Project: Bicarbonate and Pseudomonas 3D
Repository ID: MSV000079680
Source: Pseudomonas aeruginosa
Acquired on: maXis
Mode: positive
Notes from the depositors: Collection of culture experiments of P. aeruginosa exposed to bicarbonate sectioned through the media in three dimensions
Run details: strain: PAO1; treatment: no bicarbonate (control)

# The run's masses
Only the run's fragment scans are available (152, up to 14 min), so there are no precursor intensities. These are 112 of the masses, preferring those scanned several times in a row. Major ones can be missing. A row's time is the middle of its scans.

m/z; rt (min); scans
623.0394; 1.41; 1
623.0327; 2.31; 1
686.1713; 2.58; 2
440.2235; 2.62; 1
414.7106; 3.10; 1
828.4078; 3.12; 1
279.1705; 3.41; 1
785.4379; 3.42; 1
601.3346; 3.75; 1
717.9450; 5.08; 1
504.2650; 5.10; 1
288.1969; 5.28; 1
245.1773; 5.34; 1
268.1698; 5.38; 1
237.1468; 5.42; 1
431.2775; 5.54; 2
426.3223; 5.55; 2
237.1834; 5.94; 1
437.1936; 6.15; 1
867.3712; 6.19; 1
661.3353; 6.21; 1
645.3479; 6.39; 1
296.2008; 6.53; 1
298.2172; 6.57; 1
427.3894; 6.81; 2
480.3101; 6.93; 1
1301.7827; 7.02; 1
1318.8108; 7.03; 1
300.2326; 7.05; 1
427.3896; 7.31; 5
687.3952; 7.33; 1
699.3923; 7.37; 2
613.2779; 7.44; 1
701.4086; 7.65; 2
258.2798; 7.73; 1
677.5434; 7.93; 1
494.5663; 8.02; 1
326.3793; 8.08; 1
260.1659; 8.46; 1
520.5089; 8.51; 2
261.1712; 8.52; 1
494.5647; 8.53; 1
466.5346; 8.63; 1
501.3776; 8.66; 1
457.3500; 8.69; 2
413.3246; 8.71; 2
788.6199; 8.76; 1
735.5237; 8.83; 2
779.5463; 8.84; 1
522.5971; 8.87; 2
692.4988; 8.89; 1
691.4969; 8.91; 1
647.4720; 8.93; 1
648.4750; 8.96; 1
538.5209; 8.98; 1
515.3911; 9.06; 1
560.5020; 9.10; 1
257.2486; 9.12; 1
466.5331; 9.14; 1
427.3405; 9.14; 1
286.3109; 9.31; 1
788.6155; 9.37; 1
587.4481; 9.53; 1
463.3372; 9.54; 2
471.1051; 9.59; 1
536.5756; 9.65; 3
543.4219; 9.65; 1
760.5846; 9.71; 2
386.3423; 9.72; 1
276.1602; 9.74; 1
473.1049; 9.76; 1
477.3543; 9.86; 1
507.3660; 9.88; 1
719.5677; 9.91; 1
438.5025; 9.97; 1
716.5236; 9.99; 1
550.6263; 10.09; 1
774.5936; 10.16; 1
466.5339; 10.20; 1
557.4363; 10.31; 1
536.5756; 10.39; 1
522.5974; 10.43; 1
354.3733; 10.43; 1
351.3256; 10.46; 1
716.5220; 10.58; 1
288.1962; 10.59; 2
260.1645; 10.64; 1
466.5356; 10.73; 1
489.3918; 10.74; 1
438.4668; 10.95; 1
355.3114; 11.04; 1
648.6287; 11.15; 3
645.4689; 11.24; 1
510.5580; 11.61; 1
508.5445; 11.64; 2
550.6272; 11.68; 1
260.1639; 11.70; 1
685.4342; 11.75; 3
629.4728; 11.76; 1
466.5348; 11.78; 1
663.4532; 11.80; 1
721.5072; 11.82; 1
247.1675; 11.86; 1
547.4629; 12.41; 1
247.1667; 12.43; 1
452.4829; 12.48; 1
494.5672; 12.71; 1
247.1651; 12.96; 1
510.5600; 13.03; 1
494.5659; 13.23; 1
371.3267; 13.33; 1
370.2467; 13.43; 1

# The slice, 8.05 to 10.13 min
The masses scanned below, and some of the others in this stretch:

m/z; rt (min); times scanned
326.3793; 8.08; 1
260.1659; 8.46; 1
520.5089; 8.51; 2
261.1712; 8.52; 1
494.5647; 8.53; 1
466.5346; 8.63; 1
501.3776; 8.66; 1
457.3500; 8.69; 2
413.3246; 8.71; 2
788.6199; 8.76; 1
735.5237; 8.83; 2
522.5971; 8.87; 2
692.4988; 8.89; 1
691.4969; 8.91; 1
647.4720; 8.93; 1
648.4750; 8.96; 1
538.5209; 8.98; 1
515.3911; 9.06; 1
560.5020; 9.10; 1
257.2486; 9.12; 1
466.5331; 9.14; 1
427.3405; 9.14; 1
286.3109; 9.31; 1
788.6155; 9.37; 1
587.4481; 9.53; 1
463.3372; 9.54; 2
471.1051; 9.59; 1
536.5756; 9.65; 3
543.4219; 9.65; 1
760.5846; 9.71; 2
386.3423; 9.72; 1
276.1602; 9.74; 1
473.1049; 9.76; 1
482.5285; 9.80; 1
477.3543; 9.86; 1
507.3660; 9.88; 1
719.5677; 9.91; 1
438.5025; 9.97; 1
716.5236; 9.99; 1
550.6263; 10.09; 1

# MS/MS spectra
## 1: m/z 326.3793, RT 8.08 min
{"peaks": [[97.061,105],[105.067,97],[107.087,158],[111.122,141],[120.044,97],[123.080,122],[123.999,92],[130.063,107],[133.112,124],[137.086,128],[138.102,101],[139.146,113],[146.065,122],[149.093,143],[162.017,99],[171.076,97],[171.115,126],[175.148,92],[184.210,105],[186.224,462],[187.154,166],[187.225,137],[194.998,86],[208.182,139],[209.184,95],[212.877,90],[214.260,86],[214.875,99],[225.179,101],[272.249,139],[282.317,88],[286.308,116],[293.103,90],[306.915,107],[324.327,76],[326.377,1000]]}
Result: Ion formula probably C22H48N+. Some main peaks are unassigned, so the spectrum may be mixed.

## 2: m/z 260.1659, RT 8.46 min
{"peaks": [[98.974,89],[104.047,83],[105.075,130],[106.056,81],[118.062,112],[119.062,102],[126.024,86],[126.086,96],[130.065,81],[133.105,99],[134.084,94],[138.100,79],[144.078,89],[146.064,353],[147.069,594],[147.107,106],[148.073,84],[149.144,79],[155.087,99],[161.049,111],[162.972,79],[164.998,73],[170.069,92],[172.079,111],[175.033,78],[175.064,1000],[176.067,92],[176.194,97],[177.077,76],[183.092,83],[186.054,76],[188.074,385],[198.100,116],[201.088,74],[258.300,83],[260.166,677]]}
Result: Tentatively 2-heptyl-3-hydroxy-4(1H)-Quinolone, CCCCCCCc1nc2ccccc2c(O)c1O or a related isomer (C16H21NO2, [M+H]+). Some main peaks are unassigned, so the spectrum may be mixed.

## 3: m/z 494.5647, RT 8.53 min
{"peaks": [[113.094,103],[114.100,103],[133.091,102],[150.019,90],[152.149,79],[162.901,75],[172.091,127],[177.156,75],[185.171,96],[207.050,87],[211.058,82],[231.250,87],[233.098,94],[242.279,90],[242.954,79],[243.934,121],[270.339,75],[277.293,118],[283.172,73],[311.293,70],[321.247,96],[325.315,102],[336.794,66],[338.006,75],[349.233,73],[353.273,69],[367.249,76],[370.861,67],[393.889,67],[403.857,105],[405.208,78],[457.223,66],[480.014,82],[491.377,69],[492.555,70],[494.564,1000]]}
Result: Ion formula probably C34H72N+. This scan alone may not settle the call.

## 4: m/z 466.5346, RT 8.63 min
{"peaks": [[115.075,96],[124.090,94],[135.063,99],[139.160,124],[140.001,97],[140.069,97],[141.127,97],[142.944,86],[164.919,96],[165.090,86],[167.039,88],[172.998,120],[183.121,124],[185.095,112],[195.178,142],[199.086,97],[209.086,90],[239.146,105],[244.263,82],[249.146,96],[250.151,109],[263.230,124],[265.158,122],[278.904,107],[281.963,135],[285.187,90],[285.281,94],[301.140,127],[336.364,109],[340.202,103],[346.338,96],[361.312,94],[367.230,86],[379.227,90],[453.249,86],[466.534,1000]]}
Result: Ion formula probably C32H68N+. This scan alone may not settle the call. Some main peaks are unassigned, so the spectrum may be mixed.

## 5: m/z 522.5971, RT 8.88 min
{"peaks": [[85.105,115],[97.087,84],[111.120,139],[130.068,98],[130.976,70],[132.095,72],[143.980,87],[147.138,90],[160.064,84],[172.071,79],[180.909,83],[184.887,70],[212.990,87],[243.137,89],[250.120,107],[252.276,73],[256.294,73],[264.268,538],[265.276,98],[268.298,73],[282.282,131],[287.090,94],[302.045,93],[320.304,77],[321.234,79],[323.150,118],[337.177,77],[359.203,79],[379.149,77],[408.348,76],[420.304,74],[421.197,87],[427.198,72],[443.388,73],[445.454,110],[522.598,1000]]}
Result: Ion formula probably C36H76N+.

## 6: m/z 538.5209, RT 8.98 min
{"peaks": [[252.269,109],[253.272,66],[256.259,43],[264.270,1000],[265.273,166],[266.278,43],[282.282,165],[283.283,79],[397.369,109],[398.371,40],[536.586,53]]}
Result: The ion is C34H68NO3+. This scan alone may not settle the call.

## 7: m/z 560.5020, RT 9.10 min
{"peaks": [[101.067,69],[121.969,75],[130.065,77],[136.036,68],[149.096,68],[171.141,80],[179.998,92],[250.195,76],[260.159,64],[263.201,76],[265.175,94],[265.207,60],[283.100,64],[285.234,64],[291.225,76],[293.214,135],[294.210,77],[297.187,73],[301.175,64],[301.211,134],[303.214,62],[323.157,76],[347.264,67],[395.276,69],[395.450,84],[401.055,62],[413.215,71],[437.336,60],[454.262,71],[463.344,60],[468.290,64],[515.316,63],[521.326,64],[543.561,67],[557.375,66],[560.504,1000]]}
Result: The ion is C34H67NNaO3+. Another ion of the same compound would help confirm this.

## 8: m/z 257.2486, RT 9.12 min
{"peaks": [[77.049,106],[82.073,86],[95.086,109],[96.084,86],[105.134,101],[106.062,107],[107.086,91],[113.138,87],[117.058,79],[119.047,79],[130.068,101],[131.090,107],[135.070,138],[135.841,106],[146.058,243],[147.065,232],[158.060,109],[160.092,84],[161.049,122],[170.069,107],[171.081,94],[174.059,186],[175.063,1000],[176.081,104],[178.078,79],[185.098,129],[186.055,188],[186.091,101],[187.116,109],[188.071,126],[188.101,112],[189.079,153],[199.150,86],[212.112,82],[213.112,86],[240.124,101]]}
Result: No formula scored well. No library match.

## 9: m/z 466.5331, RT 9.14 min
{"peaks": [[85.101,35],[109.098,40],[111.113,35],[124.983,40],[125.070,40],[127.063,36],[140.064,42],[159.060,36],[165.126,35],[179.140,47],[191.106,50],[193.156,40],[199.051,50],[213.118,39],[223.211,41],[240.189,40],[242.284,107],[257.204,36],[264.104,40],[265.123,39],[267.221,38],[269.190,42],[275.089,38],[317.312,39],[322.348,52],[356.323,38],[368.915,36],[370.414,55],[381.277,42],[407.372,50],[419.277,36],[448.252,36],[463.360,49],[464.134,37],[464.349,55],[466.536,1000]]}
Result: Ion formula probably C32H68N+.

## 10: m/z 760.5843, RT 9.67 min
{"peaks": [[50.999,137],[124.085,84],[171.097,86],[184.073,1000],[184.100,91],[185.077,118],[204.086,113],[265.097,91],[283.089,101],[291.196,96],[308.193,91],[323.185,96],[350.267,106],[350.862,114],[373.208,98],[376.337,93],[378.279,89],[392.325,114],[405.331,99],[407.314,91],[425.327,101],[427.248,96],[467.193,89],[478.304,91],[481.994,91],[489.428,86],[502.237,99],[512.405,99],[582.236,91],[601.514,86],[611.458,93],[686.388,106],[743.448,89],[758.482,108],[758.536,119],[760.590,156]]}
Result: PC 34:1, C42H82NO8P, [M+H]+; phosphatidylcholine by its class-specific fragments.
Peak formulas, by exact mass: 184.073: C5H15NO4P+; 204.086: C8H14NO5+; 265.097: C14H18O3P+; 291.196: C18H27O3+; 323.185: C18H27O5+; 350.267: C21H36NO3+; 407.314: C25H43O4+; 425.327: C25H45O5+; 427.248: C19H40O8P+; 489.428: C32H57O3+; 512.405: C26H59NO6P+; 760.590: C42H83NO8P+ (precursor)

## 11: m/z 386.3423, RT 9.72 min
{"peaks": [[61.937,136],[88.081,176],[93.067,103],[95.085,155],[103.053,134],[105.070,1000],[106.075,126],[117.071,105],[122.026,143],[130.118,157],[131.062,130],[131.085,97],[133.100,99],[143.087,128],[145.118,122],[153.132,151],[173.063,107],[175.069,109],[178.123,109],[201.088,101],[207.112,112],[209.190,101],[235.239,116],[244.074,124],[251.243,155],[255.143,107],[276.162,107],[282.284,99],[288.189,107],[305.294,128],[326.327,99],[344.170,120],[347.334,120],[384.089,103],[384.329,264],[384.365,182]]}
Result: Ion formula probably C26H44NO+. Some main peaks are unassigned, so the spectrum may be mixed.

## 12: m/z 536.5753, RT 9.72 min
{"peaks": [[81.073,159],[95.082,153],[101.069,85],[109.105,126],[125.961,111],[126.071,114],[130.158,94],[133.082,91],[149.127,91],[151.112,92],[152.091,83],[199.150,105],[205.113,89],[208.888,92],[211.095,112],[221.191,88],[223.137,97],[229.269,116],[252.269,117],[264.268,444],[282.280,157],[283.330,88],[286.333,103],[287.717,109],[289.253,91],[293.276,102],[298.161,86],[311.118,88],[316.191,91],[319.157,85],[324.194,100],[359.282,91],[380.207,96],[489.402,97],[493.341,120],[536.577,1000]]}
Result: Ion formula probably C36H74NO+.

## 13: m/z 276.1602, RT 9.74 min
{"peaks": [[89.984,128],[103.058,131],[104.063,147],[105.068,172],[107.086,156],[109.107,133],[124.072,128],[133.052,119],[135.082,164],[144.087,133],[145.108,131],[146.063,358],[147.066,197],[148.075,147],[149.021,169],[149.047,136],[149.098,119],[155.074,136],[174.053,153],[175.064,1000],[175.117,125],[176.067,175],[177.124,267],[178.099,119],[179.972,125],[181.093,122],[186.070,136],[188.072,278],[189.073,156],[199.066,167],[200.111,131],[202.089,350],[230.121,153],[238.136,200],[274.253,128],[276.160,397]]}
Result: Ion C16H22NO3+, likely [M+H]+ of C16H21NO3; structure open. Some main peaks are unassigned, so the spectrum may be mixed.

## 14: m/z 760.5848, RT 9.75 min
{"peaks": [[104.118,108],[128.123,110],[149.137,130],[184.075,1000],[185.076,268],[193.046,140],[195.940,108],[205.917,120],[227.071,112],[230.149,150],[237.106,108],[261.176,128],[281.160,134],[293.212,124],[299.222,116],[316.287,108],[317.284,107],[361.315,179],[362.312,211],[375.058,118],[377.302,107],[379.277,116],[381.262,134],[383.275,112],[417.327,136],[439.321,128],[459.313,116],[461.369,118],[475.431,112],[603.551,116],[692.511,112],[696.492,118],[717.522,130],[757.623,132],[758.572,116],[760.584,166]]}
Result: PC 34:1, C42H82NO8P, [M+H]+; phosphatidylcholine by its class-specific fragments.
Peak formulas, by exact mass: 184.075: C12H10NO+; 195.940: C3HO8P+•; 227.071: C14H11O3+; 293.212: C18H29O3+; 299.222: C17H31O4+; 317.284: C22H37O+; 377.302: C24H41O3+; 381.262: C22H37O5+; 383.275: C29H35+; 439.321: C25H46NO3P+•; 475.431: C28H59O5+; 692.511: C41H73O6P+•; 760.584: C42H83NO8P+ (precursor)

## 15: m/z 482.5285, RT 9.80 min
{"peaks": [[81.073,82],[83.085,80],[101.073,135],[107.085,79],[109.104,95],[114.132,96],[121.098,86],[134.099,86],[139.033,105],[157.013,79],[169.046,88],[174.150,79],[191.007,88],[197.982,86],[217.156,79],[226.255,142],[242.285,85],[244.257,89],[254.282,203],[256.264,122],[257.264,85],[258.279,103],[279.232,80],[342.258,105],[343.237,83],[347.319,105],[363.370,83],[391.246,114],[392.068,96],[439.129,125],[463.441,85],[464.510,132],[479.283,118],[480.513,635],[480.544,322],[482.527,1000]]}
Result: Ion formula probably C32H68NO+. This scan alone may not settle the call.

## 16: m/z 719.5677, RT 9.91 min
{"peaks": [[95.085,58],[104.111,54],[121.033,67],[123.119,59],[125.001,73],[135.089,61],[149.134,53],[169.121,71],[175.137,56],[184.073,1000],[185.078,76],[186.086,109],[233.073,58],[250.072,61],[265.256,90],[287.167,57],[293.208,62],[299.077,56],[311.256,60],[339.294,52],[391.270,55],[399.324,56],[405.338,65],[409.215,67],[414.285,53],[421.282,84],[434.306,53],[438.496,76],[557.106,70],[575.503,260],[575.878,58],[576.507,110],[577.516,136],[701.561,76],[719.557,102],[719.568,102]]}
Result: A weak lead: SM 34:1;O3, C39H79N2O7P, [M+H]+. Estimated probability 0.58.
Peak formulas, by exact mass: 95.085: C7H11+; 169.121: C10H17O2+; 184.073: C5H15NO4P+; 311.256: C19H35O3+; 399.324: C22H43N2O4+; 421.282: C20H42N2O5P+; 701.561: C39H78N2O6P+; 719.568: C39H80N2O7P+ (precursor)

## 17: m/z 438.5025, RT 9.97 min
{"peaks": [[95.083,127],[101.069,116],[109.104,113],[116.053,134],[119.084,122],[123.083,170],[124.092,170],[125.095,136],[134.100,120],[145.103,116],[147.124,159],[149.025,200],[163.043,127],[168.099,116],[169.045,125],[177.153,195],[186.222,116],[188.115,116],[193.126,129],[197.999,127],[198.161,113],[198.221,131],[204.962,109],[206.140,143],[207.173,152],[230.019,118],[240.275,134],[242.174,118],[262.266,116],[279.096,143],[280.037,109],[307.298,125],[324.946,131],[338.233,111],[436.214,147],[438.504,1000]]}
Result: Ion formula probably C30H64N+. Some main peaks are unassigned, so the spectrum may be mixed.

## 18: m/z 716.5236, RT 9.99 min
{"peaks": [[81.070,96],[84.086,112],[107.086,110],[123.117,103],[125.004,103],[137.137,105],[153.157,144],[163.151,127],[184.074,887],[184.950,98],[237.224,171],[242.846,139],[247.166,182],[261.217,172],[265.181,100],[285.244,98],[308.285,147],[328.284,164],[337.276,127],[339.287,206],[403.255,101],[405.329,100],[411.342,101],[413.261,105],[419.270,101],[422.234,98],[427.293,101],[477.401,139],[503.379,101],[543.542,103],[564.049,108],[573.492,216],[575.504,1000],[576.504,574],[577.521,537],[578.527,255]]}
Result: The ion is C39H75NO8P+. Estimated probability 0.99. Likely class: Glycerophospholipids.
Peak formulas, by exact mass: 81.070: C6H9+; 107.086: C8H11+; 123.117: C9H15+; 328.284: C19H38NO3+; 339.287: C21H39O3+; 575.504: C37H67O4+; 577.521: C37H69O4+

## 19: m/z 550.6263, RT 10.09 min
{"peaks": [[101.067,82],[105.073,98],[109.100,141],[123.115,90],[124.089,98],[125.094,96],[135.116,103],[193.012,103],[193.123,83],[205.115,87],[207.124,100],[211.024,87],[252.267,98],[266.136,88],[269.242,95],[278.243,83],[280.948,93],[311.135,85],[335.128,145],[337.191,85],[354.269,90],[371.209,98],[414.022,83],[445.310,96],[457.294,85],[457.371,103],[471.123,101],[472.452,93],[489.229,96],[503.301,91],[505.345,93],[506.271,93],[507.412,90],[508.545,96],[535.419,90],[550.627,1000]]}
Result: Ion formula probably C38H80N+. This scan alone may not settle the call.

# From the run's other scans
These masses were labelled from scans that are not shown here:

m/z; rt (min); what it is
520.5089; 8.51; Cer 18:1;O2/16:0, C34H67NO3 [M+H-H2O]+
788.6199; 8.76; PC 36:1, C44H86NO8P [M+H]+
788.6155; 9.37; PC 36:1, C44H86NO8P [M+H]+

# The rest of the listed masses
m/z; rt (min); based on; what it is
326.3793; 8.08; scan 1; tentatively C22H48N+ (the spectrum may be mixed)
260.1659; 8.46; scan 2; tentatively 2-heptyl-3-hydroxy-4(1H)-Quinolone or an isomer, C16H21NO2 [M+H]+ (the spectrum may be mixed)
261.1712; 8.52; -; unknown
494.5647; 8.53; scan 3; tentatively C34H72N+
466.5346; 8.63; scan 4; tentatively C32H68N+ (the spectrum may be mixed)
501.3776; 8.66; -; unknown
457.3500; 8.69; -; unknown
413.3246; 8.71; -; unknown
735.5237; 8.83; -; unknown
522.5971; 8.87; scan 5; tentatively C36H76N+
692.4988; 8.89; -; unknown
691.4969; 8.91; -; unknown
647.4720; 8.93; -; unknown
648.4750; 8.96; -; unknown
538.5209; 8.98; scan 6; probably C34H68NO3+
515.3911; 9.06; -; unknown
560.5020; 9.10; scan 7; probably C34H67NNaO3+
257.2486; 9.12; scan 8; unknown
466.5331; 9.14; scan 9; tentatively C32H68N+
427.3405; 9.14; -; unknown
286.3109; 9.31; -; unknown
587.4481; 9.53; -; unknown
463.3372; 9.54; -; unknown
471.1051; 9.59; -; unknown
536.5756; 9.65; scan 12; tentatively C36H74NO+
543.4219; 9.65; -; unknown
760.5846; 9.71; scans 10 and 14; PC 34:1, C42H82NO8P [M+H]+
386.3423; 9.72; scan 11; tentatively C26H44NO+ (the spectrum may be mixed)
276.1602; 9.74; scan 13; probably C16H21NO3 [M+H]+ (the spectrum may be mixed)
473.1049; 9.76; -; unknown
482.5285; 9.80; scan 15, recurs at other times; tentatively C32H68NO+ (perhaps background, or a peak's tail)
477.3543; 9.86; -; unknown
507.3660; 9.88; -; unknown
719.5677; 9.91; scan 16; tentatively SM 34:1;O3, C39H79N2O7P [M+H]+
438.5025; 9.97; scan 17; tentatively C30H64N+ (the spectrum may be mixed)
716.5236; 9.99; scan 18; C39H75NO8P+
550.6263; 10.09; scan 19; tentatively C38H80N+